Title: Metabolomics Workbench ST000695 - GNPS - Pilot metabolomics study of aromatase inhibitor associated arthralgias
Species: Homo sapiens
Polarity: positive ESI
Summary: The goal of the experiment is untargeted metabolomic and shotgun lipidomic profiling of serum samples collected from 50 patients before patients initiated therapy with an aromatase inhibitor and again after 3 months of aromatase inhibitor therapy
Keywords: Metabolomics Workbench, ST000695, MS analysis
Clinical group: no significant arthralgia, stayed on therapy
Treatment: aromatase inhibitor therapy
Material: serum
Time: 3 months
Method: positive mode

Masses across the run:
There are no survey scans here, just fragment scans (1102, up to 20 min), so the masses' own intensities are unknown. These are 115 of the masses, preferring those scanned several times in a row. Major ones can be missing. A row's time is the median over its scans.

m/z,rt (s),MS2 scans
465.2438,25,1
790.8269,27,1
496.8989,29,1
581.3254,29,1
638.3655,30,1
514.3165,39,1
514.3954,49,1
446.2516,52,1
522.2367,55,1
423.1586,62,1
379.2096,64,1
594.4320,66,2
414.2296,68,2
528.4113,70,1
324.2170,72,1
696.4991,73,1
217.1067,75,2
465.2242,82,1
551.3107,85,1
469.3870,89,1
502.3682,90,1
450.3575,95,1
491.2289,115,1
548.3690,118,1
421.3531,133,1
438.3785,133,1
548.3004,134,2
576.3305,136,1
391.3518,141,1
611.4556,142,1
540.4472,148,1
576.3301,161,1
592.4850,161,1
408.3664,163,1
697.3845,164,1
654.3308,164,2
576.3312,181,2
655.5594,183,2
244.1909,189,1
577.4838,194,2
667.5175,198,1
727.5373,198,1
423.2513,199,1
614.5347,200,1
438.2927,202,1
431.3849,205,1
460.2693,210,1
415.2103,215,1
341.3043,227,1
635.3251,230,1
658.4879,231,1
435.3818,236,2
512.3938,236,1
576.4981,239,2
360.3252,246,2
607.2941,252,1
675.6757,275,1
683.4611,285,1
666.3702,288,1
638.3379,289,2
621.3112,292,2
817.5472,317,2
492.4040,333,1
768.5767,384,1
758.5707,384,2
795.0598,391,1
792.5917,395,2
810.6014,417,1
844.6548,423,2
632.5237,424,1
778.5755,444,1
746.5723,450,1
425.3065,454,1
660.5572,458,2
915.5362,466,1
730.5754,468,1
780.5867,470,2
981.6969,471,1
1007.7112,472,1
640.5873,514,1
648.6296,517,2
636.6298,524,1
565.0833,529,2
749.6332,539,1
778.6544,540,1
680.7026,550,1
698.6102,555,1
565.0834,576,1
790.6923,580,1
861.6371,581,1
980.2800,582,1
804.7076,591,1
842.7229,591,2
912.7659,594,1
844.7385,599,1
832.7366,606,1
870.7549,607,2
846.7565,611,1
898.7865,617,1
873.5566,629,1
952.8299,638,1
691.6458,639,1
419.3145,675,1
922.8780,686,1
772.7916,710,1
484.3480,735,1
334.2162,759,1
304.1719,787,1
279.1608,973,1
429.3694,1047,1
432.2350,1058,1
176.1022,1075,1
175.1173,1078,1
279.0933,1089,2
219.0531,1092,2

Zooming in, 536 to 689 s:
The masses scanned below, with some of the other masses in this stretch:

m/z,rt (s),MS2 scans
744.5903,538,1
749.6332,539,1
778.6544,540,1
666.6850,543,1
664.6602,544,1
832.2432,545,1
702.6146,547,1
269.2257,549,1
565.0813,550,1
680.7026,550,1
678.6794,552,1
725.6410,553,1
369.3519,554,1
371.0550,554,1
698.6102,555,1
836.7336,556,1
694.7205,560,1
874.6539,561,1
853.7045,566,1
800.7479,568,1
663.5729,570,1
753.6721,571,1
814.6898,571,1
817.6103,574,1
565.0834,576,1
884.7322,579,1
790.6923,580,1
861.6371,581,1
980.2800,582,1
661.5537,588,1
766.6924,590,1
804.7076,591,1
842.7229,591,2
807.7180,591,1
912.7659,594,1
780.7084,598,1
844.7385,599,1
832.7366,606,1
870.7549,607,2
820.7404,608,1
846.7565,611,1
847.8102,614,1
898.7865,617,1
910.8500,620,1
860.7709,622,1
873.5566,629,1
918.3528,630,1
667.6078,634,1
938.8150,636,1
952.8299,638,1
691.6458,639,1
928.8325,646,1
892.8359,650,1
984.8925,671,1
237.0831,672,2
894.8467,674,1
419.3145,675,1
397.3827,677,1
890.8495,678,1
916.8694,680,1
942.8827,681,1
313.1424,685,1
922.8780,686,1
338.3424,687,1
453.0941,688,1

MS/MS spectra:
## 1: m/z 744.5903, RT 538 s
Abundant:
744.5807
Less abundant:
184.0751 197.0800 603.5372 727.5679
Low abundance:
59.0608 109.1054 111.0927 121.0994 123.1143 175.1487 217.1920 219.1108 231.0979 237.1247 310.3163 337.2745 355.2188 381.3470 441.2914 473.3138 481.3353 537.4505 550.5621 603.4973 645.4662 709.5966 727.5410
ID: [M+H]+ of PC O-34:2, C42H82NO7P (rule-based lipid annotation). Sum composition; the individual chains are not resolved.
Peak formulas, by exact mass:
727.5679: C42H80O7P+
603.5372: C39H71O4+
337.2745: C21H37O3+
237.1247: C10H22O4P+
197.0800: C10H13O4+
175.1487: C13H19+

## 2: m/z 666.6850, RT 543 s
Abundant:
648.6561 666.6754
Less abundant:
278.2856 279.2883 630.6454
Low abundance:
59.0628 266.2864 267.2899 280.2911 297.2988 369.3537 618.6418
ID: Formula candidates: C42H88N3O2+, score 0.08. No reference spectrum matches.

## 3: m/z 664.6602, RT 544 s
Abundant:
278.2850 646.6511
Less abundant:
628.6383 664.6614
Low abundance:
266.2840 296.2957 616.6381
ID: Composition C43H86NO3+; not identified further. Likely class: Sphingolipids.
Peak formulas, by exact mass:
664.6614: C43H86NO3+ (precursor)
646.6511: C43H84NO2+
628.6383: C43H82NO+
296.2957: C19H38NO+
278.2850: C19H36N+
266.2840: C18H36N+

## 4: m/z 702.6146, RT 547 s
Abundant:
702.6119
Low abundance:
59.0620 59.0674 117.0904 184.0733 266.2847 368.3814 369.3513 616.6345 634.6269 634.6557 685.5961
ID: Probably Cer 43:1;O2, C43H85NO3, as [M+K]+. Another ion of the same compound would help confirm this.
Peak formulas, by exact mass:
702.6119: C43H85KNO3+ (precursor)
685.5961: C43H82KO3+
634.6557: C42H84NO2+
369.3513: C27H45+
266.2847: C18H36N+
117.0904: C6H13O2+

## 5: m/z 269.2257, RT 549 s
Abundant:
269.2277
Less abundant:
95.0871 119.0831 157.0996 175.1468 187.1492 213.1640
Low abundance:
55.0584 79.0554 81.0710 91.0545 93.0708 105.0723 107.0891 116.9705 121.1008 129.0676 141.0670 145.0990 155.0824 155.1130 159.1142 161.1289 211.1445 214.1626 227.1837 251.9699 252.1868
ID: Tentative composition C20H29+.

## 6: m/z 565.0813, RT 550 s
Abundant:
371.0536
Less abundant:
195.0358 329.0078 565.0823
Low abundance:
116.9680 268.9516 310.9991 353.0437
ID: Formula candidates: C27H22N2O8PS+, score 0.09. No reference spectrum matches.

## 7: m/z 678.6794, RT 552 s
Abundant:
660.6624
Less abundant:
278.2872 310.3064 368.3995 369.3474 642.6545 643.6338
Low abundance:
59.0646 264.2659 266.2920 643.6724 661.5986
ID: A weak lead: Cer 44:1;O2, C44H87NO3, [M+H]+. A better scan would help confirm this.
Peak formulas, by exact mass:
660.6624: C44H86NO2+
642.6545: C44H84NO+

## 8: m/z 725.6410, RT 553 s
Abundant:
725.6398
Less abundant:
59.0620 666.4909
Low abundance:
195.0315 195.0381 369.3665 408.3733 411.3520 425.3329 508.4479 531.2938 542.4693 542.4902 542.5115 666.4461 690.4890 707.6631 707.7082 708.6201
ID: Composition C43H85N2O6+; not identified further. Another ion of the same compound would help confirm this.

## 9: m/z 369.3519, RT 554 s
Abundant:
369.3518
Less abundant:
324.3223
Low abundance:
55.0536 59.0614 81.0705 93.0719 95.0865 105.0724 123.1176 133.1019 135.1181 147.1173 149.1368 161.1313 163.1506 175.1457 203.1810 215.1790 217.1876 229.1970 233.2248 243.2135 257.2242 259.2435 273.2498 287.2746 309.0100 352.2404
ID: Composition C27H45+; not identified further.

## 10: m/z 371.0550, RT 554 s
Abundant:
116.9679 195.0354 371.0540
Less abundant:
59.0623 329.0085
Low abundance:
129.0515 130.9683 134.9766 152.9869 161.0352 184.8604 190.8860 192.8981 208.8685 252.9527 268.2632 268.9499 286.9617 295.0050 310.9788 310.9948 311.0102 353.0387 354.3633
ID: Likely metal adduct ion.

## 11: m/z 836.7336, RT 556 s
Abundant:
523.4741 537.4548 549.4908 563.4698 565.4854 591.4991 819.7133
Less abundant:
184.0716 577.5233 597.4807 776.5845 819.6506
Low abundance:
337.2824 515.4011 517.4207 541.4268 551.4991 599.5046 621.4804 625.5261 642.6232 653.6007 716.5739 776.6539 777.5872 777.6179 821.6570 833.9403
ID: C51H98NO7+; most likely C51H94O7 as [M+NH4]+. No structure assigned.
Peak formulas, by exact mass:
819.7133: C51H95O7+
642.6232: C43H80NO2+
591.4991: C37H67O5+
577.5233: C37H69O4+
565.4854: C35H65O5+
563.4698: C35H63O5+
549.4908: C35H65O4+
537.4548: C33H61O5+
523.4741: C33H63O4+

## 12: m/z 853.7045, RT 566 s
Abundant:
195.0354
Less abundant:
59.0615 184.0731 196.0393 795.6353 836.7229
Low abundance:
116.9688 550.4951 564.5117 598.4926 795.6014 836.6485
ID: Tentative composition C53H93N2O6+. Another ion of the same compound would help confirm this.

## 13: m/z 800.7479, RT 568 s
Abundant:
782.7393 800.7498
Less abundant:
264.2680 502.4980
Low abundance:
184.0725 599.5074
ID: C52H98NO4+; most likely C52H97NO4 as [M+H]+. No structure assigned.
Chance of each structure for C52H97NO4 [M+H]+:
CCCCCC=CCC=CCCCCCCCC(=O)OCC(NC(=O)CCCCCCCCCCCCCCC)C(O)C=CCCCCCCCCCCCCC (in silico): 0.18
other: 0.82
Peak formulas, by exact mass:
800.7498: C52H98NO4+ (precursor)
782.7393: C52H96NO3+
502.4980: C34H64NO+
264.2680: C18H34N+

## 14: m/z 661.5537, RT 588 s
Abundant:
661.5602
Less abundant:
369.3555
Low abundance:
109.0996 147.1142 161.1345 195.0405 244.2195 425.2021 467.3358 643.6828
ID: Tentative composition C45H73O3+. Another ion of the same compound would help confirm this.

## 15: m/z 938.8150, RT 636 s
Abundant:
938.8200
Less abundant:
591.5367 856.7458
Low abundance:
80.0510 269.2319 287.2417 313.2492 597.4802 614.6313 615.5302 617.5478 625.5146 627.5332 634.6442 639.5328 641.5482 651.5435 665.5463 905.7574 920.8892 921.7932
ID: Composition C60H108NO6+; not identified further.
Peak formulas, by exact mass:
938.8200: C60H108NO6+ (precursor)
921.7932: C60H105O6+
856.7458: C54H98NO6+
651.5435: C39H73NO6+•
641.5482: C42H73O4+
639.5328: C42H71O4+
617.5478: C40H73O4+
591.5367: C38H71O4+

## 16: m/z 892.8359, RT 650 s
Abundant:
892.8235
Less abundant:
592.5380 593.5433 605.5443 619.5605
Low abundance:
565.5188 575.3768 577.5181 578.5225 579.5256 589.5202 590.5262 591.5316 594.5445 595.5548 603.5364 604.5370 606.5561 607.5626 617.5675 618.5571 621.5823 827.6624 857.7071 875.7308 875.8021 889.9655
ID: Composition C56H110NO6+; not identified further. A better scan would help confirm this.

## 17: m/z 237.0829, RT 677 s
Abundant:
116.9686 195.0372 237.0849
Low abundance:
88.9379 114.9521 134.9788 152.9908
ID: Likely inorganic or metal-containing ion.

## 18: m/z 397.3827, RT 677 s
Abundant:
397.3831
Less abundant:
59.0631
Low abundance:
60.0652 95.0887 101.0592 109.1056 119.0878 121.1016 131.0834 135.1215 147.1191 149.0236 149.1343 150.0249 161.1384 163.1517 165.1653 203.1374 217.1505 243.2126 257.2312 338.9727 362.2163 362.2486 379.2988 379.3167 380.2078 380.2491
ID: By mass alone: 165.1653 C12H21+, 121.1016 C9H13+. No confident formula. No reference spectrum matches.

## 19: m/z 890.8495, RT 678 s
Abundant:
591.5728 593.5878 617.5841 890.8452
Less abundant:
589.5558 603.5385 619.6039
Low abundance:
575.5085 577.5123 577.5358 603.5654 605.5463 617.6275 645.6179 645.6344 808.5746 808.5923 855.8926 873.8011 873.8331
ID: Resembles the [M+NH4]+ spectrum of TG 56:2 (m/z 932.8641); the precursor differs by -C2H2O. (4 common, 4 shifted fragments) So [M+NH4]+ of C57H108O5. The formula is firmer than the structure.
Peak formulas, by exact mass:
890.8452: C57H112NO5+ (precursor)
617.5841: C41H77O3+
593.5878: C39H77O3+

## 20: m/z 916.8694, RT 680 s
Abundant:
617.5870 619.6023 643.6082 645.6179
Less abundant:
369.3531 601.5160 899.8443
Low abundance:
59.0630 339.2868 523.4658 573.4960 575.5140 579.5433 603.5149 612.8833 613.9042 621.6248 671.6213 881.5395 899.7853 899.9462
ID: Tentative composition C59H114NO5+.
Peak formulas, by exact mass:
899.8443: C59H111O5+
645.6179: C43H81O3+
643.6082: C43H79O3+
619.6023: C41H79O3+
617.5870: C41H77O3+
369.3531: C27H45+

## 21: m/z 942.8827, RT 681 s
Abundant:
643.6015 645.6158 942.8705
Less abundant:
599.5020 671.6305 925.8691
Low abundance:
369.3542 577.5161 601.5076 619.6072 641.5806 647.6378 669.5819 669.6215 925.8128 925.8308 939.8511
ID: Tentative composition C61H116NO5+.
Peak formulas, by exact mass:
671.6305: C45H83O3+
669.6215: C45H81O3+
647.6378: C43H83O3+
645.6158: C43H81O3+
643.6015: C43H79O3+
369.3542: C27H45+

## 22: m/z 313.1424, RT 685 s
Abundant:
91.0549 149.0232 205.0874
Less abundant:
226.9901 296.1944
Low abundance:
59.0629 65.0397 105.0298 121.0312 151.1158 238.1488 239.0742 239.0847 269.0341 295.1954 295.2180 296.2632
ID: Formula candidates: C19H21O4+, score 0.64. If right, neutral C19H20O4, [M+H]+. Assuming C19H21O4+: fragments: 205.0874 C12H13O3+, 149.0232 C8H5O3+, 91.0549 C7H7+. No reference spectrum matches.

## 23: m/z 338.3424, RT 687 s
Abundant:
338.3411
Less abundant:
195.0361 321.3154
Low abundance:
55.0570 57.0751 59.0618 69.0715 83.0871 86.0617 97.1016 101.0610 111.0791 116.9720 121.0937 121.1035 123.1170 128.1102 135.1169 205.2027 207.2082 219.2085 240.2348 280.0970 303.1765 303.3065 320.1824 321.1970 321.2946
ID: Composition C22H44NO+; not identified further.

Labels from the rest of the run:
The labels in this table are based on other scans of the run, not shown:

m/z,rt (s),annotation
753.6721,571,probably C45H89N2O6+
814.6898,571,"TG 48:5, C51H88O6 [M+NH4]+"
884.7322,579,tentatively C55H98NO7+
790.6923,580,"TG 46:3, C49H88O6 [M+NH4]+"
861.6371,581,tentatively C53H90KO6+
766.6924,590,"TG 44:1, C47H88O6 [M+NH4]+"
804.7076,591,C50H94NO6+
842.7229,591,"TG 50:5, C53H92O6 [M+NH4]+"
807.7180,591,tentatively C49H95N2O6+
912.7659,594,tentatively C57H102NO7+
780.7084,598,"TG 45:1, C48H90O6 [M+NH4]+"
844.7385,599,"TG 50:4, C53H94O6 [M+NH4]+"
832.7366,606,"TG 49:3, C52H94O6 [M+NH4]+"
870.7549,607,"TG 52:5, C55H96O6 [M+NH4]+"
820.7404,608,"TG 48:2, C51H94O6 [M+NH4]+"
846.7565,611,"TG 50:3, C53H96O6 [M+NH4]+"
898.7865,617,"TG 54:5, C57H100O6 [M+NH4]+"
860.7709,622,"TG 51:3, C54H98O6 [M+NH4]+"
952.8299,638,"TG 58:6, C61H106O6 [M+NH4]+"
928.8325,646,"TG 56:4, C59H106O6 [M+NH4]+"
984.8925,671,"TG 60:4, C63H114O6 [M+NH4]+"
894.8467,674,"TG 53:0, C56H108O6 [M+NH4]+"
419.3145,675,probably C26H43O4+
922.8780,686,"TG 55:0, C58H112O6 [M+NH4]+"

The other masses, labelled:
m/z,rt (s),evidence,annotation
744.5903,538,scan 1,"PC O-34:2, C42H82NO7P [M+H]+"
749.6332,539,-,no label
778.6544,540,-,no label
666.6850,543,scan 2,no label
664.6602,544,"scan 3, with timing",probably [M+H]+ of the molecule that gives 702.6146 (likely Cer 43:1;O2)
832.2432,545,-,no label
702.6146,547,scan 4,"likely Cer 43:1;O2, C43H85NO3 [M+K]+"
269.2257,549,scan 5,tentatively C20H29+
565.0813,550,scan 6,no label
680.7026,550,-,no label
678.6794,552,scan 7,"tentatively Cer 44:1;O2, C44H87NO3 [M+H]+"
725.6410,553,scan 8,probably C43H85N2O6+
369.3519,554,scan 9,probably C27H45+
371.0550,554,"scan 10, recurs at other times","probably a metal adduct ion (perhaps background, or a peak's tail)"
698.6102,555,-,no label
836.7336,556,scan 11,probably C51H94O7 [M+NH4]+
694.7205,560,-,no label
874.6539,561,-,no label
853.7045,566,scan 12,tentatively C53H93N2O6+
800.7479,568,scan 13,probably C52H97NO4 [M+H]+
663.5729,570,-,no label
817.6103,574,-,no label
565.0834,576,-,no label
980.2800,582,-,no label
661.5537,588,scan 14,tentatively C45H73O3+
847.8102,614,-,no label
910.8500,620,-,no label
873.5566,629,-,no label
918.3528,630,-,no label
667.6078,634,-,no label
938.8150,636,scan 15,C60H108NO6+
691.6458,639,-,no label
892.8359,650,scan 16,probably C56H110NO6+
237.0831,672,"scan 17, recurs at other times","probably an inorganic or metal-containing ion (perhaps background, or a peak's tail)"
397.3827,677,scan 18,no label
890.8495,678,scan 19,probably C57H108O5 [M+NH4]+
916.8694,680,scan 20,tentatively C59H114NO5+
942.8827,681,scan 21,tentatively C61H116NO5+
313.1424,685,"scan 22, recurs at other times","no label (perhaps background, or a peak's tail)"
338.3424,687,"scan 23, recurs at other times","probably C22H44NO+ (perhaps background, or a peak's tail)"
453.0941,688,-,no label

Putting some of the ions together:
- At 547 s, 2 masses probably come from one molecule, likely Cer 43:1;O2 (C43H85NO3): 702.6146 [M+K]+ and 664.6602 [M+H]+.